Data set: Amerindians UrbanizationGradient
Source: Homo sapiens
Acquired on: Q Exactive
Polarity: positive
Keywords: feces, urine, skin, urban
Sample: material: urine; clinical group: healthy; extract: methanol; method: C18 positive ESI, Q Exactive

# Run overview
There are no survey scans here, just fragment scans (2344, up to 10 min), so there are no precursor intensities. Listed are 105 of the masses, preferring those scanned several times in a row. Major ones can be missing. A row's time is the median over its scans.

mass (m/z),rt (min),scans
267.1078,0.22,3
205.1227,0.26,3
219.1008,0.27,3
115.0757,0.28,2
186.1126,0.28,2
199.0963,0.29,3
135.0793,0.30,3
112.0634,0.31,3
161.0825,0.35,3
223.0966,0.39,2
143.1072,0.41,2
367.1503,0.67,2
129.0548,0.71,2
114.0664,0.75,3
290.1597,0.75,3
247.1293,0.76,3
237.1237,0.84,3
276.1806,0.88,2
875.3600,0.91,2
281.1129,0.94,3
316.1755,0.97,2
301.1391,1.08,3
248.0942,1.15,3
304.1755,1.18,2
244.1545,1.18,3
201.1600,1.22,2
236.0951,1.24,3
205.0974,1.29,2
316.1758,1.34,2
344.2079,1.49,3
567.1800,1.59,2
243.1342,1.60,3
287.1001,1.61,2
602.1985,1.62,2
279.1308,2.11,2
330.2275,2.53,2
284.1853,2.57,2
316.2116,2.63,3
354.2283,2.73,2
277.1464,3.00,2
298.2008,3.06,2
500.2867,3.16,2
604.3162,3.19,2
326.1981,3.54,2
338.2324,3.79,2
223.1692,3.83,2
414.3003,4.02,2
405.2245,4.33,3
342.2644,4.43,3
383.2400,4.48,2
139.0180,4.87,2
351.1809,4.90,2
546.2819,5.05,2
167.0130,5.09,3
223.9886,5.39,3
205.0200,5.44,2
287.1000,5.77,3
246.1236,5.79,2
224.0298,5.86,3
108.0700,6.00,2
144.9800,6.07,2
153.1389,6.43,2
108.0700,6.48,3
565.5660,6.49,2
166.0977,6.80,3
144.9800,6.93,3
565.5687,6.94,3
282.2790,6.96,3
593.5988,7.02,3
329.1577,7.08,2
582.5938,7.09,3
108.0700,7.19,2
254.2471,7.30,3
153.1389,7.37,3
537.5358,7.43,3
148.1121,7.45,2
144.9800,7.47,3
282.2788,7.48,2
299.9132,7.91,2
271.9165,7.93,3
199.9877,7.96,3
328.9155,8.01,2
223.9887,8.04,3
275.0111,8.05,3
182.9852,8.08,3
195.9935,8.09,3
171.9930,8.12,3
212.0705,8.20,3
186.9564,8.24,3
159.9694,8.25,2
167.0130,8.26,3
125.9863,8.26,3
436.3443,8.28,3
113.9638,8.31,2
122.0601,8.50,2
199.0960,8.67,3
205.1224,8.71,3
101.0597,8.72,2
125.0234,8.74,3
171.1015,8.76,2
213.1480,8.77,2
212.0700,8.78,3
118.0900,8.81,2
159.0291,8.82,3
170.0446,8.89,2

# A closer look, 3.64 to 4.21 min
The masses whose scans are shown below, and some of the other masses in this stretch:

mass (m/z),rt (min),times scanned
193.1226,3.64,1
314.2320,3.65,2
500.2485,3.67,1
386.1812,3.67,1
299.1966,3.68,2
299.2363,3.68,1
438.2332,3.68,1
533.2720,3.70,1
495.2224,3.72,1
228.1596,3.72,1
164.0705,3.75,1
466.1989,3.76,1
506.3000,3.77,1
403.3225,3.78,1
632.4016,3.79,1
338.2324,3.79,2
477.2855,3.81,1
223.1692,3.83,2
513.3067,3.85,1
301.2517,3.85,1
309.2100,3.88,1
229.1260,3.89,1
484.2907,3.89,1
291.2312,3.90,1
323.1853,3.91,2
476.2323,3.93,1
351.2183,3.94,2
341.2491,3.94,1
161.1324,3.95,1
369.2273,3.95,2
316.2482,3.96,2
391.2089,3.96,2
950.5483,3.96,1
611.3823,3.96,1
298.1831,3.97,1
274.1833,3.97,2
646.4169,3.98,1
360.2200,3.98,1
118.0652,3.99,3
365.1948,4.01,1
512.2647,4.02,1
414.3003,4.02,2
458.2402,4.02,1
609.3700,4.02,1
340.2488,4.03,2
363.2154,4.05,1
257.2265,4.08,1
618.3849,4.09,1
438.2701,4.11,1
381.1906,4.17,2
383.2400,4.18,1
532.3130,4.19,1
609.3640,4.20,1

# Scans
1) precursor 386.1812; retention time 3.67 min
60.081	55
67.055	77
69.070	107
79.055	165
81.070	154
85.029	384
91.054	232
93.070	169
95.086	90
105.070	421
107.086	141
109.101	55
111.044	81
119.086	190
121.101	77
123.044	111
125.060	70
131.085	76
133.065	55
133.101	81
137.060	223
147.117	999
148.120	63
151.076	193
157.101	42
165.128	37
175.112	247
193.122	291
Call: C18H28NO8+; most likely C18H24O8 as [M+NH4]+. No structure assigned. Confidence 0.98. Class: Organooxygen compounds.
Fragment ions:
- 193.122 C12H17O2+ loss of C6H11NO6
- 175.112 C12H15O+
- 157.101 C12H13+
- 151.076 C9H11O2+
- 147.117 C11H15+
- 137.060 C8H9O2+
- 133.101 C10H13+
- 133.065 C9H9O+
- 131.085 C10H11+
- 125.060 C7H9O2+
- 123.044 C7H7O2+
- 121.101 C9H13+
- 119.086 C9H11+
- 111.044 C6H7O2+
- 109.101 C8H13+
- 107.086 C8H11+
- 105.070 C8H9+
- 95.086 C7H11+
- 93.070 C7H9+
- 91.054 C7H7+
- 85.029 C4H5O2+
- 81.070 C6H9+
- 79.055 C6H7+
- 69.070 C5H9+
- 67.055 C5H7+

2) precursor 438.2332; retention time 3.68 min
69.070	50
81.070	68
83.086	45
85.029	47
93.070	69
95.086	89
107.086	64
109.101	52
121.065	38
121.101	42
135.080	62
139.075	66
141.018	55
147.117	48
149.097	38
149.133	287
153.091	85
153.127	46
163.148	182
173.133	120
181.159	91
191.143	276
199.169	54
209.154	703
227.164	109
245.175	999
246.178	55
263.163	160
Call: C19H36NO10+; most likely C19H32O10 as [M+NH4]+. No structure assigned. Confidence 0.98.
Fragment ions:
- 245.175 C13H25O4+ loss of C6H11NO6
- 227.164 C13H23O3+
- 209.154 C13H21O2+
- 199.169 C12H23O2+
- 191.143 C13H19O+
- 181.159 C12H21O+
- 173.133 C13H17+
- 163.148 C12H19+
- 153.127 C10H17O+
- 153.091 C9H13O2+
- 149.133 C11H17+
- 147.117 C11H15+
- 141.018 C6H5O4+
- 139.075 C8H11O2+
- 135.080 C9H11O+
- 121.101 C9H13+
- 109.101 C8H13+
- 107.086 C8H11+
- 95.086 C7H11+
- 93.070 C7H9+
- 85.029 C4H5O2+
- 83.086 C6H11+
- 81.070 C6H9+
- 69.070 C5H9+

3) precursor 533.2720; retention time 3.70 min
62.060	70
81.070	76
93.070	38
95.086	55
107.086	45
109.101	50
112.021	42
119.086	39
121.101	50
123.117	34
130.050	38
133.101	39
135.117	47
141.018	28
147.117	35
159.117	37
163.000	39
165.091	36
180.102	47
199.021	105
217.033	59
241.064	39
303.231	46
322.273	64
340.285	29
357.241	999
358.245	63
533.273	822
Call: C27H42NaO9+; most likely C27H42O9 as [M+Na]+. No structure assigned. Confidence 0.99.
Fragment ions:
- 533.273 C27H42NaO9+ precursor
- 357.241 C21H34NaO3+ loss of C6H8O6
- 217.033 C6H10NaO7+
- 199.021 C6H8NaO6+
- 135.117 C10H15+
- 121.101 C9H13+
- 109.101 C8H13+
- 107.086 C8H11+
- 95.086 C7H11+
- 81.070 C6H9+
Structure candidates for C27H42O9 [M+Na]+, most likely first:
- 17alpha-hydroxypregnanolone glucuronide, CC(=O)C1(O)CCC2C3CCC4CC(OC5OC(C(=O)O)C(O)C(O)C5O)CCC4(C)C3CCC21C 0.06
- CC12CCC(O)CC1CCC1C2CCC2(C)C(C(=O)COC3OC(C(=O)O)C(O)C(O)C3O)CCC12 0.04
- CC12CCC(OC3OC(C(=O)O)C(O)C(O)C3O)CC1CCC1C2CCC2(C)C(C(=O)CO)CCC12 0.04
- none of these 0.86

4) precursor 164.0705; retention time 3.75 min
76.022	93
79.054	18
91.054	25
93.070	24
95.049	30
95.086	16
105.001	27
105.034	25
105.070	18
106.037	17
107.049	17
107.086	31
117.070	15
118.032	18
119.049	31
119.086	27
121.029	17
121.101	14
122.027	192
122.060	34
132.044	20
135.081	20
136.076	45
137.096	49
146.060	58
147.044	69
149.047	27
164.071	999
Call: The ion is C9H10NO2+.

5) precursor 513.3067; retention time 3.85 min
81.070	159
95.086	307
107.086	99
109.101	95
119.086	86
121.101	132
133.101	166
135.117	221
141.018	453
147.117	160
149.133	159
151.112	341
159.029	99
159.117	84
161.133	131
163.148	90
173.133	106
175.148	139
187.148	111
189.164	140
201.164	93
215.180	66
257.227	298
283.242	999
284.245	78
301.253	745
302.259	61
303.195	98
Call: C27H45O9+; most likely C27H44O9 as [M+H]+. No structure assigned. Confidence 0.98. Class: Steroids and steroid derivatives.
Fragment ions:
- 303.195 C19H27O3+
- 301.253 C21H33O+
- 283.242 C21H31+
- 257.227 C19H29+
- 215.180 C16H23+
- 201.164 C15H21+
- 189.164 C14H21+
- 187.148 C14H19+
- 175.148 C13H19+
- 173.133 C13H17+
- 163.148 C12H19+
- 161.133 C12H17+
- 159.117 C12H15+
- 159.029 C6H7O5+
- 151.112 C10H15O+
- 149.133 C11H17+
- 147.117 C11H15+
- 141.018 C6H5O4+
- 135.117 C10H15+
- 133.101 C10H13+
- 121.101 C9H13+
- 119.086 C9H11+
- 109.101 C8H13+
- 107.086 C8H11+
- 95.086 C7H11+
- 81.070 C6H9+

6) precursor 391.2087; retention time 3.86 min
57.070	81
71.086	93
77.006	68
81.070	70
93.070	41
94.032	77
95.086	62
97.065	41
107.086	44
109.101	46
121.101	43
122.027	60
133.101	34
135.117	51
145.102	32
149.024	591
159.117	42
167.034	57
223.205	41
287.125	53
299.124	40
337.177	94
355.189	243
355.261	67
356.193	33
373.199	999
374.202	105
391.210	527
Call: C20H32NaO6+; most likely C20H32O6 as [M+Na]+. No structure assigned. Confidence 0.95.
Fragment ions:
- 391.210 C20H32NaO6+ precursor
- 373.199 C20H30NaO5+ loss of H2O
- 287.125 C15H20NaO4+ loss of C5H12O2
- 223.205 C15H27O+ loss of C5H5NaO5
- 167.034 C8H7O4+
- 159.117 C12H15+
- 149.024 C8H5O3+
- 135.117 C10H15+
- 121.101 C9H13+
- 109.101 C8H13+
- 107.086 C8H11+
- 97.065 C6H9O+
- 95.086 C7H11+
- 93.070 C7H9+
- 81.070 C6H9+
- 71.086 C5H11+
- 57.070 C4H9+
Structure candidates for C20H32O6 [M+Na]+, most likely first:
- 19(R)-hydroxy Prostaglandin E2, CC(O)CCCC(O)C=CC1C(O)CC(=O)C1CC=CCCCC(=O)O 0.06
- 19-hydroxyprostaglandin H2, CC(O)CCCC(O)C=CC1C2CC(OO2)C1CC=CCCCC(=O)O 0.05
- none of these 0.89

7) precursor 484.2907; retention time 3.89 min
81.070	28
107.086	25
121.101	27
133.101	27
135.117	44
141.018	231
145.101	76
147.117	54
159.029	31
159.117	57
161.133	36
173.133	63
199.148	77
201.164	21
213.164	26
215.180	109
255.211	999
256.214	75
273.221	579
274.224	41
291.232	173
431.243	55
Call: [M+NH4]+ of C25H38O8; probably Androsterone glucuronide, CC12CCC3C(CCC4CC(OC5OC(C(=O)O)C(O)C(O)C5O)CCC43C)C1CCC2=O or a near isomer. Confidence 0.75. Class: Steroids and steroid derivatives.
Fragment ions:
- 431.243 C25H35O6+ loss of 2 H2O + NH3
- 291.232 C19H31O2+ loss of C6H11NO6
- 273.221 C19H29O+
- 255.211 C19H27+
- 215.180 C16H23+
- 199.148 C15H19+
- 173.133 C13H17+
- 159.117 C12H15+
- 147.117 C11H15+
- 145.101 C11H13+
- 141.018 C6H5O4+
- 135.117 C10H15+

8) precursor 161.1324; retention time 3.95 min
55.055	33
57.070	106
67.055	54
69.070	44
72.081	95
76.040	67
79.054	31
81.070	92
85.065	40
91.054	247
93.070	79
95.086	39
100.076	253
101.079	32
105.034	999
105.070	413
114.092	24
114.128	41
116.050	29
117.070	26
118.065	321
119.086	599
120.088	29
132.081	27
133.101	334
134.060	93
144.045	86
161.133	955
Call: Best ion formula, uncertain: C12H17+. Confidence 0.81.
Fragment ions:
- 161.133 C12H17+ precursor
- 133.101 C10H13+ loss of C2H4
- 119.086 C9H11+ loss of C3H6
- 105.070 C8H9+ loss of C4H8
- 93.070 C7H9+ loss of C5H8
- 91.054 C7H7+ loss of C5H10
- 81.070 C6H9+ loss of C6H8
- 69.070 C5H9+ loss of C7H8
- 67.055 C5H7+ loss of C7H10
- 57.070 C4H9+ loss of C8H8

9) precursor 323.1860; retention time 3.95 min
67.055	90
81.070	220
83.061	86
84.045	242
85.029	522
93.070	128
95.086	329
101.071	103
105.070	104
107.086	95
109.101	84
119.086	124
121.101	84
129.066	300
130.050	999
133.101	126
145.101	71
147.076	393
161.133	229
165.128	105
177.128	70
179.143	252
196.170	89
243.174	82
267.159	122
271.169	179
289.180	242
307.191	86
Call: Best ion formula, uncertain: C18H27O5+. This scan alone may not settle the call.

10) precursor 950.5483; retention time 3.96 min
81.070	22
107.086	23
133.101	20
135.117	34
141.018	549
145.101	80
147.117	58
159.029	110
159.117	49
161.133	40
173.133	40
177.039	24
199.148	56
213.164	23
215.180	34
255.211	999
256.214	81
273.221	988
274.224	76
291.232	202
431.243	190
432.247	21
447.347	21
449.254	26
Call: Appears at about the same time as scan 7, and the two masses fit one molecule, C25H38O8, as [M+NH4]+ there and [2M+NH4]+ here. Tentatively Androsterone glucuronide, CC12CCC3C(CCC4CC(OC5OC(C(=O)O)C(O)C(O)C5O)CCC43C)C1CCC2=O or a related isomer (C25H38O8, [2M+NH4]+). Confidence 0.69. Class: Steroids and steroid derivatives. Another ion of the same compound would help confirm this.
Fragment ions:
- 431.243 C25H35O6+
- 291.232 C19H31O2+
- 273.221 C19H29O+
- 255.211 C19H27+
- 199.148 C15H19+
- 161.133 C12H17+
- 159.117 C12H15+
- 159.029 C6H7O5+
- 147.117 C11H15+
- 145.101 C11H13+
- 141.018 C6H5O4+

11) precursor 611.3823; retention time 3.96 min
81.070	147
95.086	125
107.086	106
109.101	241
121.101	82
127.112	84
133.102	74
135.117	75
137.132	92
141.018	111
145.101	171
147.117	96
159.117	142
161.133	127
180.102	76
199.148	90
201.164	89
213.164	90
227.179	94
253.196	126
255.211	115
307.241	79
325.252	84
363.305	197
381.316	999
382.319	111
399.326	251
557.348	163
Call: The ion is C33H55O10+. Confidence 0.93. Class: Steroids and steroid derivatives.
Fragment ions:
- 557.348 C33H49O7+ loss of 3 H2O
- 399.326 C27H43O2+
- 381.316 C27H41O+
- 325.252 C23H33O+
- 307.241 C23H31+
- 255.211 C19H27+
- 253.196 C19H25+
- 227.179 C17H23+
- 213.164 C16H21+
- 201.164 C15H21+
- 199.148 C15H19+
- 161.133 C12H17+
- 159.117 C12H15+
- 147.117 C11H15+
- 145.101 C11H13+
- 141.018 C6H5O4+
- 137.132 C10H17+
- 135.117 C10H15+
- 133.102 C10H13+
- 127.112 C8H15O+
- 121.101 C9H13+
- 109.101 C8H13+
- 107.086 C8H11+
- 95.086 C7H11+
- 81.070 C6H9+

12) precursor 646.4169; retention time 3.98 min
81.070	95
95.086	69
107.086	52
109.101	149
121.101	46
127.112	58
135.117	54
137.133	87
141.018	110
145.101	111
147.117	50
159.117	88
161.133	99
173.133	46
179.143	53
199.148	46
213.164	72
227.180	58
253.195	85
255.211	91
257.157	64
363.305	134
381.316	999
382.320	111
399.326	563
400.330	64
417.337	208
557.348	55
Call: C33H60NO11+; most likely C33H56O11 as [M+NH4]+. No structure assigned.

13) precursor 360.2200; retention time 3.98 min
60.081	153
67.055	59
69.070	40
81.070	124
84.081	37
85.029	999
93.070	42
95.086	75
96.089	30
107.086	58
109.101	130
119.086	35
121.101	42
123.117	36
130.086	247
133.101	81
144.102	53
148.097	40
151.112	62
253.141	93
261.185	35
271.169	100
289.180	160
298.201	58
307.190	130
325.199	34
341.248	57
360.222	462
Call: Best ion formula, uncertain: C18H34NO4S+. Confidence 0.81.
Fragment ions:
- 360.222 C18H34NO4S+ precursor
- 298.201 C16H28NO4+ loss of C2H6S
- 151.112 C10H15O+
- 148.097 C6H14NO3+
- 144.102 C7H14NO2+
- 133.101 C10H13+
- 130.086 C6H12NO2+
- 121.101 C9H13+
- 109.101 C8H13+
- 107.086 C8H11+
- 95.086 C7H11+
- 93.070 C7H9+
- 85.029 C4H5O2+
- 81.070 C6H9+
- 69.070 C5H9+
- 67.055 C5H7+
- 60.081 C3H10N+

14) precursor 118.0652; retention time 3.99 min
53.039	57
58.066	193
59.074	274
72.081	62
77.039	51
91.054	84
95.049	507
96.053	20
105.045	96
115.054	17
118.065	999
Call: The ion is C8H8N+.

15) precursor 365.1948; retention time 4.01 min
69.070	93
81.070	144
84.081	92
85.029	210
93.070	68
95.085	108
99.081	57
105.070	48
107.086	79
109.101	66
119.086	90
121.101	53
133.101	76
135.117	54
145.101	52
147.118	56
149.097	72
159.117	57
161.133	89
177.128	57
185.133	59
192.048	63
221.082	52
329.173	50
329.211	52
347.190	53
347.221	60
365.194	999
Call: Neutral losses: 2 H2O to 329.173, C6H12O6 to 185.133. By mass alone: 161.133 C12H17+, 159.117 C12H15+, 149.097 C10H13O+, 147.118 C11H15+, 145.101 C11H13+, 135.117 C10H15+, 133.101 C10H13+, 121.101 C9H13+, 119.086 C9H11+, 109.101 C8H13+, 107.086 C8H11+, 105.070 C8H9+, 99.081 C6H11O+, 95.085 C7H11+, 93.070 C7H9+, 85.029 C4H5O2+, 84.081 C5H10N+, 81.070 C6H9+, 69.070 C5H9+. Commonly read as 84.081 (lysine or pipecolate immonium), though other structures fit.

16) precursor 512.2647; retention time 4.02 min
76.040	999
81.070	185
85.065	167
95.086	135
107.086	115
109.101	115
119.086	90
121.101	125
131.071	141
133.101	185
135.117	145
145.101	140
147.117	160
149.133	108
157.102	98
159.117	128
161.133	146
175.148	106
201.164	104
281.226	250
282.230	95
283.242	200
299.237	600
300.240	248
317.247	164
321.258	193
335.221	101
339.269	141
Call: Tentative formulas, best first: C29H38NO7+ 0.83. Under C29H38NO7+: assigned product ions: 339.269 C24H35O+, 335.221 C20H31O4+, 321.258 C24H33+, 317.247 C21H33O2+, 299.237 C21H31O+, 283.242 C21H31+, 281.226 C21H29+, 201.164 C15H21+, 175.148 C13H19+, 161.133 C12H17+, 159.117 C12H15+, 157.102 C12H13+, 149.133 C11H17+, 147.117 C11H15+, 145.101 C11H13+, 135.117 C10H15+, 133.101 C10H13+, 131.071 C6H11O3+, 121.101 C9H13+, 119.086 C9H11+, 109.101 C8H13+, 107.086 C8H11+, 95.086 C7H11+, 85.065 C5H9O+, 81.070 C6H9+, 76.040 C2H6NO2+.

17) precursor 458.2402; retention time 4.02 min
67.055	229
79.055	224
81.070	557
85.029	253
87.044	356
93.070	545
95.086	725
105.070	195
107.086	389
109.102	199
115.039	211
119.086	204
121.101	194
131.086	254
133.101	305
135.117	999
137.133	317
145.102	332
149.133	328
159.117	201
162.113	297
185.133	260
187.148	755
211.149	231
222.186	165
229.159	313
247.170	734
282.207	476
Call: Best ion formula, uncertain: C22H36NO9+. Confidence 0.63.
Fragment ions:
- 282.207 C16H28NO3+ loss of C6H8O6
- 247.170 C16H23O2+
- 229.159 C16H21O+
- 222.186 C14H24NO+
- 211.149 C16H19+
- 187.148 C14H19+
- 185.133 C14H17+
- 162.113 C7H16NO3+
- 159.117 C12H15+
- 149.133 C11H17+
- 145.102 C11H13+
- 137.133 C10H17+
- 135.117 C10H15+
- 133.101 C10H13+
- 131.086 C10H11+
- 121.101 C9H13+
- 119.086 C9H11+
- 115.039 C5H7O3+
- 109.102 C8H13+
- 107.086 C8H11+
- 105.070 C8H9+
- 95.086 C7H11+
- 93.070 C7H9+
- 87.044 C4H7O2+
- 85.029 C4H5O2+
- 81.070 C6H9+
- 79.055 C6H7+
- 67.055 C5H7+

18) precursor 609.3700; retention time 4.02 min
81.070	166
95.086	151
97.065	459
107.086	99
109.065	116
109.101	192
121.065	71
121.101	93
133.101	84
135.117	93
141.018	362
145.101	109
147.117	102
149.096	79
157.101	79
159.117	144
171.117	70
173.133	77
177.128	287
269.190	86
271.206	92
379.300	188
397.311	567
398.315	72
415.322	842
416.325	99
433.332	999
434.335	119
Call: Tentative formulas, best first: C39H49N2O4+ 0.10. By mass alone: 173.133 C13H17+, 171.117 C13H15+, 159.117 C12H15+, 157.101 C12H13+, 147.117 C11H15+, 145.101 C11H13+, 135.117 C10H15+, 133.101 C10H13+, 121.101 C9H13+, 121.065 C8H9O+, 109.101 C8H13+, 109.065 C7H9O+, 107.086 C8H11+, 97.065 C6H9O+, 95.086 C7H11+, 81.070 C6H9+.

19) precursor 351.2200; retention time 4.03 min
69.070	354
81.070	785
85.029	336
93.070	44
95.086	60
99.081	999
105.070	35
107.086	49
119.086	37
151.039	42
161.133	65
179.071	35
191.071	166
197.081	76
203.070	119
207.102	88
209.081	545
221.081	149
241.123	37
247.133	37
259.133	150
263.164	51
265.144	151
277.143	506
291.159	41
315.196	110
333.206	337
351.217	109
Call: By mass alone: 161.133 C12H17+, 99.081 C6H11O+, 95.086 C7H11+, 85.029 C4H5O2+, 81.070 C6H9+, 69.070 C5H9+.

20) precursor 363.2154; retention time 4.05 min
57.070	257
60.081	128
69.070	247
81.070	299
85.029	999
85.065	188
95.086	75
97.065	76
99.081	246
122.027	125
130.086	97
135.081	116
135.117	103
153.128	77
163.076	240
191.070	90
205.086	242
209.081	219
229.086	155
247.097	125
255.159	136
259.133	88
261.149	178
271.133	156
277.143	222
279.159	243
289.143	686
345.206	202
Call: Best ion formula, uncertain: C21H31O5+. Confidence 0.66.
Fragment ions:
- 345.206 C21H29O4+ loss of H2O
- 289.143 C17H21O4+ loss of C4H10O
- 279.159 C16H23O4+ loss of C5H8O
- 277.143 C16H21O4+ loss of C5H10O
- 261.149 C16H21O3+ loss of C5H10O2
- 259.133 C16H19O3+ loss of C5H12O2
- 255.159 C14H23O4+ loss of C7H8O
- 247.097 C14H15O4+ loss of C7H16O
- 209.081 C11H13O4+ loss of C10H18O
- 205.086 C12H13O3+ loss of C9H18O2
- 191.070 C11H11O3+ loss of C10H20O2
- 163.076 C10H11O2+
- 153.128 C10H17O+
- 135.117 C10H15+
- 135.081 C9H11O+
- 99.081 C6H11O+
- 97.065 C6H9O+
- 95.086 C7H11+
- 85.065 C5H9O+
- 85.029 C4H5O2+
- 81.070 C6H9+
- 69.070 C5H9+
- 57.070 C4H9+
Structure candidates for C21H30O5 [M+H]+, most likely first:
- Isohumulone, CC(C)=CCC(=O)C1(O)C(O)=C(C(=O)CC(C)C)C(=O)C1CC=C(C)C 0.46
- none of these 0.54

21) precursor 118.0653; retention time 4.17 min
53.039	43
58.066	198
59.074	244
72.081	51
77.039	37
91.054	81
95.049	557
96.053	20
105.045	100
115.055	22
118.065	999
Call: The ion is C8H8N+.

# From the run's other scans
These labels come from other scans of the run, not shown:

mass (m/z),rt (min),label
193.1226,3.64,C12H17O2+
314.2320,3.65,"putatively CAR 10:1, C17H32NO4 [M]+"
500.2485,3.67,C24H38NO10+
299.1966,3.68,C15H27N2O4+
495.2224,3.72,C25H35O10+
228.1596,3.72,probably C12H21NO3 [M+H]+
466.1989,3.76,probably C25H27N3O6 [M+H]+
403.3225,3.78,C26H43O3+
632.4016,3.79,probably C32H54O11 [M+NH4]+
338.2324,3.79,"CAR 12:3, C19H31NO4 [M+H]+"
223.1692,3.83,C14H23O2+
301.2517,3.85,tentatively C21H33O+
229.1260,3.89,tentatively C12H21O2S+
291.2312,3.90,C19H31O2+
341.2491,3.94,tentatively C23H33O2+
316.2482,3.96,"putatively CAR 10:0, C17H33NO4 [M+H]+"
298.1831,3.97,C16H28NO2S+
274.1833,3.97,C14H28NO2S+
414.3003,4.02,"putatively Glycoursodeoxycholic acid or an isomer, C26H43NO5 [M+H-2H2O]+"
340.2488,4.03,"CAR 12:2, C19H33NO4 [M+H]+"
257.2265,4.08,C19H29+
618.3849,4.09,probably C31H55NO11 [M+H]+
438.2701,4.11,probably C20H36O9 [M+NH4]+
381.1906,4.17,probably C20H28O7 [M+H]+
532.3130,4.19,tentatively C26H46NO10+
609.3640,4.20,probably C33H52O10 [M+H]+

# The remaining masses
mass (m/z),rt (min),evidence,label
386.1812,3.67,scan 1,probably C18H24O8 [M+NH4]+
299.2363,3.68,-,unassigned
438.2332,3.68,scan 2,probably C19H32O10 [M+NH4]+
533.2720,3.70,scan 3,probably C27H42O9 [M+Na]+
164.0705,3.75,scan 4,probably C9H10NO2+
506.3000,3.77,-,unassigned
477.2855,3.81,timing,probably [M+H-2H2O]+ of the molecule that gives 513.3067 (C27H44O9)
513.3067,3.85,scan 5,probably C27H44O9 [M+H]+
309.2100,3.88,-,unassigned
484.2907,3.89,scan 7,"likely Androsterone glucuronide or an isomer, C25H38O8 [M+NH4]+"
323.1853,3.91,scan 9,tentatively C18H27O5+
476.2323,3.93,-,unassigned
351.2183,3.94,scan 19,unassigned
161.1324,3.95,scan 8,tentatively C12H17+
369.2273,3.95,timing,probably [M+H]+ of the molecule that gives 391.2089 (C20H32O6)
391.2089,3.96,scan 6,probably C20H32O6 [M+Na]+
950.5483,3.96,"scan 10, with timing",probably [2M+NH4]+ of the molecule that gives 484.2907 (likely Androsterone glucuronide or an isomer)
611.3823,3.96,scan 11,C33H55O10+
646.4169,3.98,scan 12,probably C33H56O11 [M+NH4]+
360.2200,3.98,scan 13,tentatively C18H34NO4S+
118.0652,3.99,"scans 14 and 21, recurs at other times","probably C8H8N+ (perhaps background, or a peak's tail)"
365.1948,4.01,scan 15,unassigned
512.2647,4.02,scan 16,unassigned
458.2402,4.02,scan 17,tentatively C22H36NO9+
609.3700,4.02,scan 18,unassigned
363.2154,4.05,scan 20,tentatively C21H31O5+
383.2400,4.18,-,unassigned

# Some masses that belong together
- At 3.85 min, 2 masses probably come from one molecule, C27H44O9: 513.3067 [M+H]+ and 477.2855 [M+H-2H2O]+.
- At 3.89 min, 2 masses probably come from one molecule, likely Androsterone glucuronide or an isomer (C25H38O8): 484.2907 [M+NH4]+ and 950.5483 [2M+NH4]+.
- At 3.96 min, 2 masses probably come from one molecule, C20H32O6: 391.2089 [M+Na]+ and 369.2273 [M+H]+.